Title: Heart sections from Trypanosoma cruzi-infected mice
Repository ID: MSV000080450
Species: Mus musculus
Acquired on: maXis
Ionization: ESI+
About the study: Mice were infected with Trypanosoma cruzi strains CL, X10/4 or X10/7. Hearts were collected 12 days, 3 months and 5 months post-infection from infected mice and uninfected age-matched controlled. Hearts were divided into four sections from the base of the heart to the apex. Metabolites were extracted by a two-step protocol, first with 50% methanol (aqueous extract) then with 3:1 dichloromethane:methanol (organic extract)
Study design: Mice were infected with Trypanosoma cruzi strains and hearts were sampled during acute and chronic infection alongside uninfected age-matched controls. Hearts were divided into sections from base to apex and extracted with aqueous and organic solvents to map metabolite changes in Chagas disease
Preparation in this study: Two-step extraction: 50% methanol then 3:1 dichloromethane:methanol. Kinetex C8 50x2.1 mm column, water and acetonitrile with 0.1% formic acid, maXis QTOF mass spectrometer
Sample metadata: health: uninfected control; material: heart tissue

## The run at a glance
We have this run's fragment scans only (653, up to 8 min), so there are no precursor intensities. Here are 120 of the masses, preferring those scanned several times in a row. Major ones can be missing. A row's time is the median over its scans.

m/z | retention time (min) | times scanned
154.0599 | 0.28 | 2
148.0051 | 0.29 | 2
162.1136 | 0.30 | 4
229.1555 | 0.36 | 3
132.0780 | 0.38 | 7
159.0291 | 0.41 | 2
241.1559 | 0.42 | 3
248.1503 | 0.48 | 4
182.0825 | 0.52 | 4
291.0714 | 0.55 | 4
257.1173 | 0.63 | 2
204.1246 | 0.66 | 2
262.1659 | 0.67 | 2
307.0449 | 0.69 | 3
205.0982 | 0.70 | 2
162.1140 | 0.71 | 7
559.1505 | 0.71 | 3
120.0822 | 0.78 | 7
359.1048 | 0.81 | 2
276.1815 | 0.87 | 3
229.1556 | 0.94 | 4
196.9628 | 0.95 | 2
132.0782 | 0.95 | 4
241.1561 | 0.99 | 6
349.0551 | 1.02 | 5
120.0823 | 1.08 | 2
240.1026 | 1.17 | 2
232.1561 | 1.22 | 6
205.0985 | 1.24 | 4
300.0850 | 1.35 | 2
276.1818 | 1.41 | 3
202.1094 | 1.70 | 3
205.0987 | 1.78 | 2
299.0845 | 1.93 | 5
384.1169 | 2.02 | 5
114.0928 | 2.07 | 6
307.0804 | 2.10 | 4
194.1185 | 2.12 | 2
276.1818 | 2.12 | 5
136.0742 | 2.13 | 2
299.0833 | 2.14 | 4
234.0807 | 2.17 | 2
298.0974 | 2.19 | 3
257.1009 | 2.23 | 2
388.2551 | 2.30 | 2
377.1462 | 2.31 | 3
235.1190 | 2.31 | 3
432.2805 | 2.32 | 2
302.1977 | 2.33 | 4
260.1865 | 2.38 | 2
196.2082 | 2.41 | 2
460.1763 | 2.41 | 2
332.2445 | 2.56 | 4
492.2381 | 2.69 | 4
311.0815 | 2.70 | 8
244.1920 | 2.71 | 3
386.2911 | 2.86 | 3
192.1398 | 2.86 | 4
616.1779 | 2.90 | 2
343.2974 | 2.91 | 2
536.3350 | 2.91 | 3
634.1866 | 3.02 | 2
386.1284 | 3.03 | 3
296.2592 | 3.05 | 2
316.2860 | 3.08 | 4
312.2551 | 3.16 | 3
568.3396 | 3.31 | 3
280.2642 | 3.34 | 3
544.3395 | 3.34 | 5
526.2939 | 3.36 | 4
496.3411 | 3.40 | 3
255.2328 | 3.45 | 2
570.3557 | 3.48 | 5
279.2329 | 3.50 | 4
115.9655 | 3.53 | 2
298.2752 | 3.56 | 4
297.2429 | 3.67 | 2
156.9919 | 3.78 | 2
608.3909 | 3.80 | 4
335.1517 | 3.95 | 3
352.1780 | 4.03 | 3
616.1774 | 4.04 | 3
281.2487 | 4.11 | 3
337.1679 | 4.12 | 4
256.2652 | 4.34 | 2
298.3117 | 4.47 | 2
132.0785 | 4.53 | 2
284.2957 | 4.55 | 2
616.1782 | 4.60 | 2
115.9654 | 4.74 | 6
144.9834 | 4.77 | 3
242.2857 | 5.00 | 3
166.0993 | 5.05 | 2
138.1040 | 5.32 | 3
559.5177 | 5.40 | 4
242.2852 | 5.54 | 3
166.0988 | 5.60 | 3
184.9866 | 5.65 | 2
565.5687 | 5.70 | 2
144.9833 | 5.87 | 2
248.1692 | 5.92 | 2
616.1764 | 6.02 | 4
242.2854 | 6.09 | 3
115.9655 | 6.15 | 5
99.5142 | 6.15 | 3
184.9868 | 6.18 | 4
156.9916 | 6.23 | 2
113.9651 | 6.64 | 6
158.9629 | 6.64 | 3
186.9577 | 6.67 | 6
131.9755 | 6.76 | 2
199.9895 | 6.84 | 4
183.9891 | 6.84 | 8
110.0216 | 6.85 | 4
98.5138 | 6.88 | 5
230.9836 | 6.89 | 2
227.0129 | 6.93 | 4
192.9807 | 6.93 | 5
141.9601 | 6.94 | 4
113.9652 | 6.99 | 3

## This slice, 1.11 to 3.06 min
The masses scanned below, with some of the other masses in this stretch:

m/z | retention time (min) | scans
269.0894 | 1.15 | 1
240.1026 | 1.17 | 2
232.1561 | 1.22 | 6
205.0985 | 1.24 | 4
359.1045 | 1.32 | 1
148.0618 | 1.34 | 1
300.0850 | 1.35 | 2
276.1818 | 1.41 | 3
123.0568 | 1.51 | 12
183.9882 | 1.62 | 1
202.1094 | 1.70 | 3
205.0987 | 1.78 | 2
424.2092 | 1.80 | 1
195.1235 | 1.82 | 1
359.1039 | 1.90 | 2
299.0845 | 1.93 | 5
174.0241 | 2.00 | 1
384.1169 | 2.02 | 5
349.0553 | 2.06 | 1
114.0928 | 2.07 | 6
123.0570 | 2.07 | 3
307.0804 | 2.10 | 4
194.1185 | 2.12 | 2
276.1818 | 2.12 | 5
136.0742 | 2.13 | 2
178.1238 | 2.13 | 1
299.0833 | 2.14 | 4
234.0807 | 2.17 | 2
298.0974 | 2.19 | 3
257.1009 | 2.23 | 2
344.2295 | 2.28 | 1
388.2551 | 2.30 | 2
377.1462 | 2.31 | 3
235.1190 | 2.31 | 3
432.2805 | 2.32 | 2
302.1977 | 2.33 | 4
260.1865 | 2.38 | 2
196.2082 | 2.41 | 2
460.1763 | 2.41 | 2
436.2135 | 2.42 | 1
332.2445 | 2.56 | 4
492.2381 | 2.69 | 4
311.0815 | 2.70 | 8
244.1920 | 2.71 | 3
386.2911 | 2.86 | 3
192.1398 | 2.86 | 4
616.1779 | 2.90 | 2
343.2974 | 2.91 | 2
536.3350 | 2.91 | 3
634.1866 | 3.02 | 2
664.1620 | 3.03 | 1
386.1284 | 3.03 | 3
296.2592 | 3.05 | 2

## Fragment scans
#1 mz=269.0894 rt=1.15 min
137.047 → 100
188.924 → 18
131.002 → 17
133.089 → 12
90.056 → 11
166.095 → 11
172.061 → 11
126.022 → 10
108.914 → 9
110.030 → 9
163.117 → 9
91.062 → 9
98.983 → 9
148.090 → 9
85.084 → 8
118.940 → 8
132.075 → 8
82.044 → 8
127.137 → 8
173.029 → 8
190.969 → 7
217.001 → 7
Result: Likely formula C10H12N4O5 ([M+H]+, ion C10H13N4O5+). A better scan would help confirm this. Confidence 0.89.
Chance of each structure for C10H12N4O5 [M+H]+:
0.32 Allopurinol riboside, OCC1OC(n2ncc3c(O)ncnc32)C(O)C1O
0.05 Inosine, O=c1nc[nH]c2c1ncn2C1OC(CO)C(O)C1O
0.63 other
Fragment ions:
90.056 = C3H8NO2+
137.047 = C5H5N4O+

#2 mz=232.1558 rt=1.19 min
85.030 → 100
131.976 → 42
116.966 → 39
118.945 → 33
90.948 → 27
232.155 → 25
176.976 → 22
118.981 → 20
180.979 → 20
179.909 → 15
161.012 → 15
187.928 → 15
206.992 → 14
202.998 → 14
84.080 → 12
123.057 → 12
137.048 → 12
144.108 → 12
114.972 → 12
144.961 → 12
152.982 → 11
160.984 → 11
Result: The ion is C11H22NO4+. A better scan would help confirm this. Much of the strong signal is not assigned to this ion.

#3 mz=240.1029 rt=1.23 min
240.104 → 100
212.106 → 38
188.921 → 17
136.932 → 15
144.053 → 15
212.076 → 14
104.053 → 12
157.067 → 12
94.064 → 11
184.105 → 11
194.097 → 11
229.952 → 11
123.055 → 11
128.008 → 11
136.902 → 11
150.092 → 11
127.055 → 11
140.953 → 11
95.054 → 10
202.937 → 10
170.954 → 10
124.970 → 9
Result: Tentative composition C15H14NO2+. A better scan would help confirm this.

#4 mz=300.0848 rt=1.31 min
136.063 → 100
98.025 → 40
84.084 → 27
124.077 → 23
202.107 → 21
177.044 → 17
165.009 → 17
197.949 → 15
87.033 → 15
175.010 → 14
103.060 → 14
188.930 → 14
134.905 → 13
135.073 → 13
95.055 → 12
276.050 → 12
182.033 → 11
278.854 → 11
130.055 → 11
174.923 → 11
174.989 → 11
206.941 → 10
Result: Tentative composition C9H19NO8P+. A better scan would help confirm this.

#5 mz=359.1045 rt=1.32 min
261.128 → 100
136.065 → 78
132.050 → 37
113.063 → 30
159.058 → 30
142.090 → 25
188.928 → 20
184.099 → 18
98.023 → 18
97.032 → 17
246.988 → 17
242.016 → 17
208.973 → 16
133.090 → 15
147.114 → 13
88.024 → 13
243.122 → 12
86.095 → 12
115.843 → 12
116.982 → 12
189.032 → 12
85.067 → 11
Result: Likely formula C11H23N2O7PS ([M+H]+, ion C11H24N2O7PS+). Confidence 0.89. Class: Organic phosphoric acids and derivatives.
Chance of each structure for C11H23N2O7PS [M+H]+:
0.47 Phosphopantetheine, CC(C)(COP(=O)(O)O)C(O)C(=O)NCCC(=O)NCCS
0.06 4'-Phosphopantetheine, CC(C)(COO[PH](=O)O)C(O)C(=O)NCCC(=O)NCCS
0.06 CC(C)(CO)C(OP(=O)(O)O)C(=O)NCCC(=O)NCCS
0.41 other
Fragment ions:
85.067 = C5H9O+
88.024 = C3H6NS+
98.023 = C4H4NO2+
132.050 = C5H10NOS+
147.114 = C6H15N2O2+
184.099 = C9H14NO3+
188.928 = CH2O7PS+
261.128 = C11H21N2O3S+ loss of H3PO4

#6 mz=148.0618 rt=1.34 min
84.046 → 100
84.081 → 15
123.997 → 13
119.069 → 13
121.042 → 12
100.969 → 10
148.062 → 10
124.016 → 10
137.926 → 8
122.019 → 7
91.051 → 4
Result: [M+H]+ of C5H9NO4; best candidate, uncertain: glutamic acid, NC(CCC(=O)O)C(=O)O. A better scan would help confirm this. Confidence 0.68.
Chance of each structure for C5H9NO4 [M+H]+:
0.68 glutamic acid, NC(CCC(=O)O)C(=O)O
0.03 4-amino-4-(dioxiran-3-yl)butanoic acid, NC(CCC(=O)O)C1OO1
0.29 other
Fragment ions:
84.046 = C4H6NO+ loss of CH2O2 + H2O
148.062 = C5H10NO4+ (precursor)

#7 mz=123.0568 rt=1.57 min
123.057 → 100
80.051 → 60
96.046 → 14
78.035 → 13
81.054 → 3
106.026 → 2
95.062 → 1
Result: Precursor loses HCN to 96.046, HNCO to 80.051, CH3NO to 78.035. Small ions: 80.051 C5H6N+, 78.035 C5H4N+.

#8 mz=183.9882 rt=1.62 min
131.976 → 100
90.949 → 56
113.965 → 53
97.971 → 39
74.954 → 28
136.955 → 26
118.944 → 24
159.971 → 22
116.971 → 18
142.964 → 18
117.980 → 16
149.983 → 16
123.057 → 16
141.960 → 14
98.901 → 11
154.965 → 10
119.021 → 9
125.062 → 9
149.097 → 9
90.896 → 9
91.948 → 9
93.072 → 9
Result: Reads as inorganic or metal-containing ion. Confidence 0.80.

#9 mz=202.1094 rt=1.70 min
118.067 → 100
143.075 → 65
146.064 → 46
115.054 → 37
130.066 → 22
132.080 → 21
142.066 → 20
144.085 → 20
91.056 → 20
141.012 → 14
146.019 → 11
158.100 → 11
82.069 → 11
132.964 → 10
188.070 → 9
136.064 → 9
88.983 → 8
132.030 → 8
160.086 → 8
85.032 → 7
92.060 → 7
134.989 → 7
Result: Tentative composition C9H16NO4+. A better scan would help confirm this.

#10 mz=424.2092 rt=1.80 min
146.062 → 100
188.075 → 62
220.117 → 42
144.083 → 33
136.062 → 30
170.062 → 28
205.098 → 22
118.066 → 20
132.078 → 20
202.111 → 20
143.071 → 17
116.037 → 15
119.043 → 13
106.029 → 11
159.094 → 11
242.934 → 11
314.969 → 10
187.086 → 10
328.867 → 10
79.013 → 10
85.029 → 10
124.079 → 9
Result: Small ions: 144.083 C10H10N+.

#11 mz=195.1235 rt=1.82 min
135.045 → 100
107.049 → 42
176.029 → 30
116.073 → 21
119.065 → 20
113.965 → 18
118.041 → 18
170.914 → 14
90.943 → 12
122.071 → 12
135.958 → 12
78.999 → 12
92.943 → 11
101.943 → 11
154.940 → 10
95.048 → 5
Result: Tentative composition C9H15N4O+. Possibly formed in the source. Confidence 0.53.
Fragment ions:
107.049 = C7H7O+ loss of C2H8N4
118.041 = C6H4N3+
122.071 = C6H8N3+ loss of C3H7NO

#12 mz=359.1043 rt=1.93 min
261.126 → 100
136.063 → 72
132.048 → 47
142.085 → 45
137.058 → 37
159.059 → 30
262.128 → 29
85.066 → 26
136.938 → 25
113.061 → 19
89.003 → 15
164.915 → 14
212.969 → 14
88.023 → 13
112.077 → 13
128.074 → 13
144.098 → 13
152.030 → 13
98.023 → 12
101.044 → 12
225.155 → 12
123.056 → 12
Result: Likely formula C11H23N2O7PS ([M+H]+, ion C11H24N2O7PS+). Confidence 0.89.
Chance of each structure for C11H23N2O7PS [M+H]+:
0.47 Phosphopantetheine, CC(C)(COP(=O)(O)O)C(O)C(=O)NCCC(=O)NCCS
0.07 4'-Phosphopantetheine, CC(C)(COO[PH](=O)O)C(O)C(=O)NCCC(=O)NCCS
0.04 CC(C)(CO)C(OP(=O)(O)O)C(=O)NCCC(=O)NCCS
0.42 other
Fragment ions:
85.066 = C5H9O+
88.023 = C3H6NS+
98.023 = C4H4NO2+
101.044 = C5H9S+
112.077 = C6H10NO+
113.061 = C6H9O2+
123.056 = C6H7N2O+
132.048 = C5H10NOS+
136.063 = C4H10NO4+

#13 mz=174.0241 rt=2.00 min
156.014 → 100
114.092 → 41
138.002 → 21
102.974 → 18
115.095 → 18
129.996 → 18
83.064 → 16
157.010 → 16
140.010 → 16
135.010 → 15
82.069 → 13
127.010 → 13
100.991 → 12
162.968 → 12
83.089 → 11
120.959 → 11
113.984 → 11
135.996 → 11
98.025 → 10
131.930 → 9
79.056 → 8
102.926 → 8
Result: Precursor loses H2O to 156.014. Small ions: 79.056 C6H7+.

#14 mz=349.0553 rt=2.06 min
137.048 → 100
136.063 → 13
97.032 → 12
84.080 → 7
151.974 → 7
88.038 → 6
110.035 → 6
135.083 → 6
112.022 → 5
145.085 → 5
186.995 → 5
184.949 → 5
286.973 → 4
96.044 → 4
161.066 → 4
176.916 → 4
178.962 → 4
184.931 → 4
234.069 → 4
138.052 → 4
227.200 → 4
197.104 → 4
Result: [M+H]+ of C10H13N4O8P; best candidate, uncertain: Inosine-5'-monophosphate, O=c1nc[nH]c2c1ncn2C1OC(COP(=O)(O)O)C(O)C1O. Confidence 0.64. Class: Purine nucleotides.
Chance of each structure for C10H13N4O8P [M+H]+:
0.64 Inosine-5'-monophosphate, O=c1nc[nH]c2c1ncn2C1OC(COP(=O)(O)O)C(O)C1O
0.36 other
Fragment ions:
84.080 = C5H10N+
96.044 = C5H6NO+
110.035 = C4H4N3O+
184.949 = C2H2O8P+

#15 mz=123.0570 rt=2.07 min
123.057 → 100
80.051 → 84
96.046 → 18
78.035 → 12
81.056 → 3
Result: Precursor loses HCN to 96.046, HNCO to 80.051, CH3NO to 78.035. Small ions: 80.051 C5H6N+, 78.035 C5H4N+.

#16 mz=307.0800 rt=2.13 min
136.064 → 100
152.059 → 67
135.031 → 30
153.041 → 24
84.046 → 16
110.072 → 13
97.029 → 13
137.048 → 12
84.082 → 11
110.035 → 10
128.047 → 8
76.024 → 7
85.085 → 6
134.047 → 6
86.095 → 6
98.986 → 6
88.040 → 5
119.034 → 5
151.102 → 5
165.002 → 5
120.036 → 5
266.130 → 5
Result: Small ions: 88.040 C3H6NO2+, 84.082 C5H10N+, 84.046 C4H6NO+.

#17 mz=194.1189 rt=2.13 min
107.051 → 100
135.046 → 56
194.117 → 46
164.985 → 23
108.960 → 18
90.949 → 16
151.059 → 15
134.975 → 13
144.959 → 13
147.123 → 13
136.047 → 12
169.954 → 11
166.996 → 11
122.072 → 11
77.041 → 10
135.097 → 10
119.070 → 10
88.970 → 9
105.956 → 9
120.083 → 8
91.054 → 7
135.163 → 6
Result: Tentative composition C11H16NO2+. Confidence 0.88.
Fragment ions:
77.041 = C6H5+
91.054 = C7H7+
107.051 = C7H7O+ loss of C4H9NO
120.083 = C8H10N+ loss of C3H6O2
135.046 = C8H7O2+ loss of C3H9N

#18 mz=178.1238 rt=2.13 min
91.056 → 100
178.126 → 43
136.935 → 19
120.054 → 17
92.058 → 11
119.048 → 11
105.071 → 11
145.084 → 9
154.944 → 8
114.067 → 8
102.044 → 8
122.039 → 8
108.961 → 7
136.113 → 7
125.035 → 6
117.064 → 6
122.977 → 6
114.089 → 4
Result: The ion is C11H16NO+. A better scan would help confirm this. Confidence 0.97.
Chance of each structure for C11H16NO [M]+:
0.34 (2-formylphenyl)methyl-trimethylazanium, C[N+](C)(C)Cc1ccccc1C=O
0.22 (4-formylphenyl)methyl-trimethylazanium, C[N+](C)(C)Cc1ccc(C=O)cc1
0.05 trimethyl-(2-oxo-1-phenylethyl)azanium, C[N+](C)(C)C(C=O)c1ccccc1
0.04 trimethyl(phenacyl)azanium, C[N+](C)(C)CC(=O)c1ccccc1
0.35 other
Fragment ions:
91.056 = C7H7+ loss of C4H9NO
105.071 = C8H9+ loss of C3H7NO
136.113 = C9H14N+ loss of C2H2O
178.126 = C11H16NO+ (precursor)

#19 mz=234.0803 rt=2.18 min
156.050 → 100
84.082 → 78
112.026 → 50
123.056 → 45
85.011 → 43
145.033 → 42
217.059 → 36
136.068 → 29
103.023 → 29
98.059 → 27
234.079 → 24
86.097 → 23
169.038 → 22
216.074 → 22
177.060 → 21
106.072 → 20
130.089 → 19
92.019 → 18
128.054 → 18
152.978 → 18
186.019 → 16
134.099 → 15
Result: Small ions: 86.097 C5H12N+, 84.082 C5H10N+.

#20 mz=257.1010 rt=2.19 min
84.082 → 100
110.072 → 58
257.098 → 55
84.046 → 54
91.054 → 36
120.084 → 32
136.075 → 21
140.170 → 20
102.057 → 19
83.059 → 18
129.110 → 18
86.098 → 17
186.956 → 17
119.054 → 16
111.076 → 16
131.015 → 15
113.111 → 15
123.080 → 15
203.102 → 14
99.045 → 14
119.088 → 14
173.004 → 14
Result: Small ions: 102.057 C4H8NO2+, 86.098 C5H12N+, 84.082 C5H10N+, 84.046 C4H6NO+.

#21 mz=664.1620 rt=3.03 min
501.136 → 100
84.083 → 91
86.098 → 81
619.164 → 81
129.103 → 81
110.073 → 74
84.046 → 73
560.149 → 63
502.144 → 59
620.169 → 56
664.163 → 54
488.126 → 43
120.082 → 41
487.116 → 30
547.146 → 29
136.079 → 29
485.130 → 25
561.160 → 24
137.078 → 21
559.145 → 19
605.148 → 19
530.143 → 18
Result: Small ions: 86.098 C5H12N+, 84.083 C5H10N+, 84.046 C4H6NO+. Ranked ion formulas (unconfirmed): C28H30N3O16+ 0.12.

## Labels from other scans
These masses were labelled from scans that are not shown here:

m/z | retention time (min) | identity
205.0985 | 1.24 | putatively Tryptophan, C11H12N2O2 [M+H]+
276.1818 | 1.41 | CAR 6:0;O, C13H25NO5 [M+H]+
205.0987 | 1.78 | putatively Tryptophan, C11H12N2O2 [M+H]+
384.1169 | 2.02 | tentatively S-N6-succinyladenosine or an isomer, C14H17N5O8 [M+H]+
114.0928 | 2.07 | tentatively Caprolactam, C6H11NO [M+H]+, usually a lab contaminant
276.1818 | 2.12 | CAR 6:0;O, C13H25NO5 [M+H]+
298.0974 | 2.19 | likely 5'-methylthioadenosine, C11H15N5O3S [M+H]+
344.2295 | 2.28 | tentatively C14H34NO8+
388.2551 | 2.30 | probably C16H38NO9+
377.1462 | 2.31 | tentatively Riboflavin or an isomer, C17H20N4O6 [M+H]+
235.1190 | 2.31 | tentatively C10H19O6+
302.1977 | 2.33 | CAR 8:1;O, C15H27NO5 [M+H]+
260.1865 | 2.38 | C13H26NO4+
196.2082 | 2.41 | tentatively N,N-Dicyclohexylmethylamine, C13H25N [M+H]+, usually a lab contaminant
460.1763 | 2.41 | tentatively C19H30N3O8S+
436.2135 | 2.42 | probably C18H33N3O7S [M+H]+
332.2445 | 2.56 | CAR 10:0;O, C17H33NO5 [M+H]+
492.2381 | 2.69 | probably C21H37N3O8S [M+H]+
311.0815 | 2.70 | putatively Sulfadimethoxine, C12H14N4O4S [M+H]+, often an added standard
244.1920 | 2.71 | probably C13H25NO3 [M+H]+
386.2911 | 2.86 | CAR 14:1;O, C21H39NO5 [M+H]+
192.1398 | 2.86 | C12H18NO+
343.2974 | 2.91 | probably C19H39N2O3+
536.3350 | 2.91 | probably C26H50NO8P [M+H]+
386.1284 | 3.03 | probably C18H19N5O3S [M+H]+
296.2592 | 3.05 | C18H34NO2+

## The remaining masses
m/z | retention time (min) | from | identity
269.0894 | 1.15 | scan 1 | probably C10H12N4O5 [M+H]+
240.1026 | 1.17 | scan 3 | tentatively C15H14NO2+
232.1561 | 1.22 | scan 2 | probably C11H22NO4+ (the spectrum may be mixed)
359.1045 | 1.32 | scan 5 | probably C11H23N2O7PS [M+H]+
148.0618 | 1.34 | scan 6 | tentatively glutamic acid, C5H9NO4 [M+H]+
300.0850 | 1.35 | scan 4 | tentatively C9H19NO8P+
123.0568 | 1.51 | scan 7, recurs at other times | unknown (perhaps background, or a peak's tail)
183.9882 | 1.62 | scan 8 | probably an inorganic or metal-containing ion
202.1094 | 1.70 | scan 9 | tentatively C9H16NO4+
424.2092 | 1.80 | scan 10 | unknown
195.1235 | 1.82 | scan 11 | tentatively C9H15N4O+
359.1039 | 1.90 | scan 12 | probably C11H23N2O7PS [M+H]+
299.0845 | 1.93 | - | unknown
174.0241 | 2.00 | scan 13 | unknown
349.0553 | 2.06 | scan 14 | tentatively Inosine-5'-monophosphate, C10H13N4O8P [M+H]+
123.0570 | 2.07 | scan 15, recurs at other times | unknown (perhaps background, or a peak's tail)
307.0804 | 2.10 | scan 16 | unknown
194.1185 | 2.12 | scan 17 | tentatively C11H16NO2+
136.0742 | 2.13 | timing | probably [M+Na]+ of the molecule that gives 114.0928 (tentatively Caprolactam), usually a lab contaminant
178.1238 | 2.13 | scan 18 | probably C11H16NO+
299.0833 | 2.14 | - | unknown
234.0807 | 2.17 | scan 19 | unknown
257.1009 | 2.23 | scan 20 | unknown
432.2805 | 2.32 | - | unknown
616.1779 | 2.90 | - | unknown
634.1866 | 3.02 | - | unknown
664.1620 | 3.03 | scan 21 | unknown

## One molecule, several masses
- At 2.07 min, 2 masses probably come from one molecule, tentatively Caprolactam (C6H11NO), usually a lab contaminant: 114.0928 [M+H]+ and 136.0742 [M+Na]+.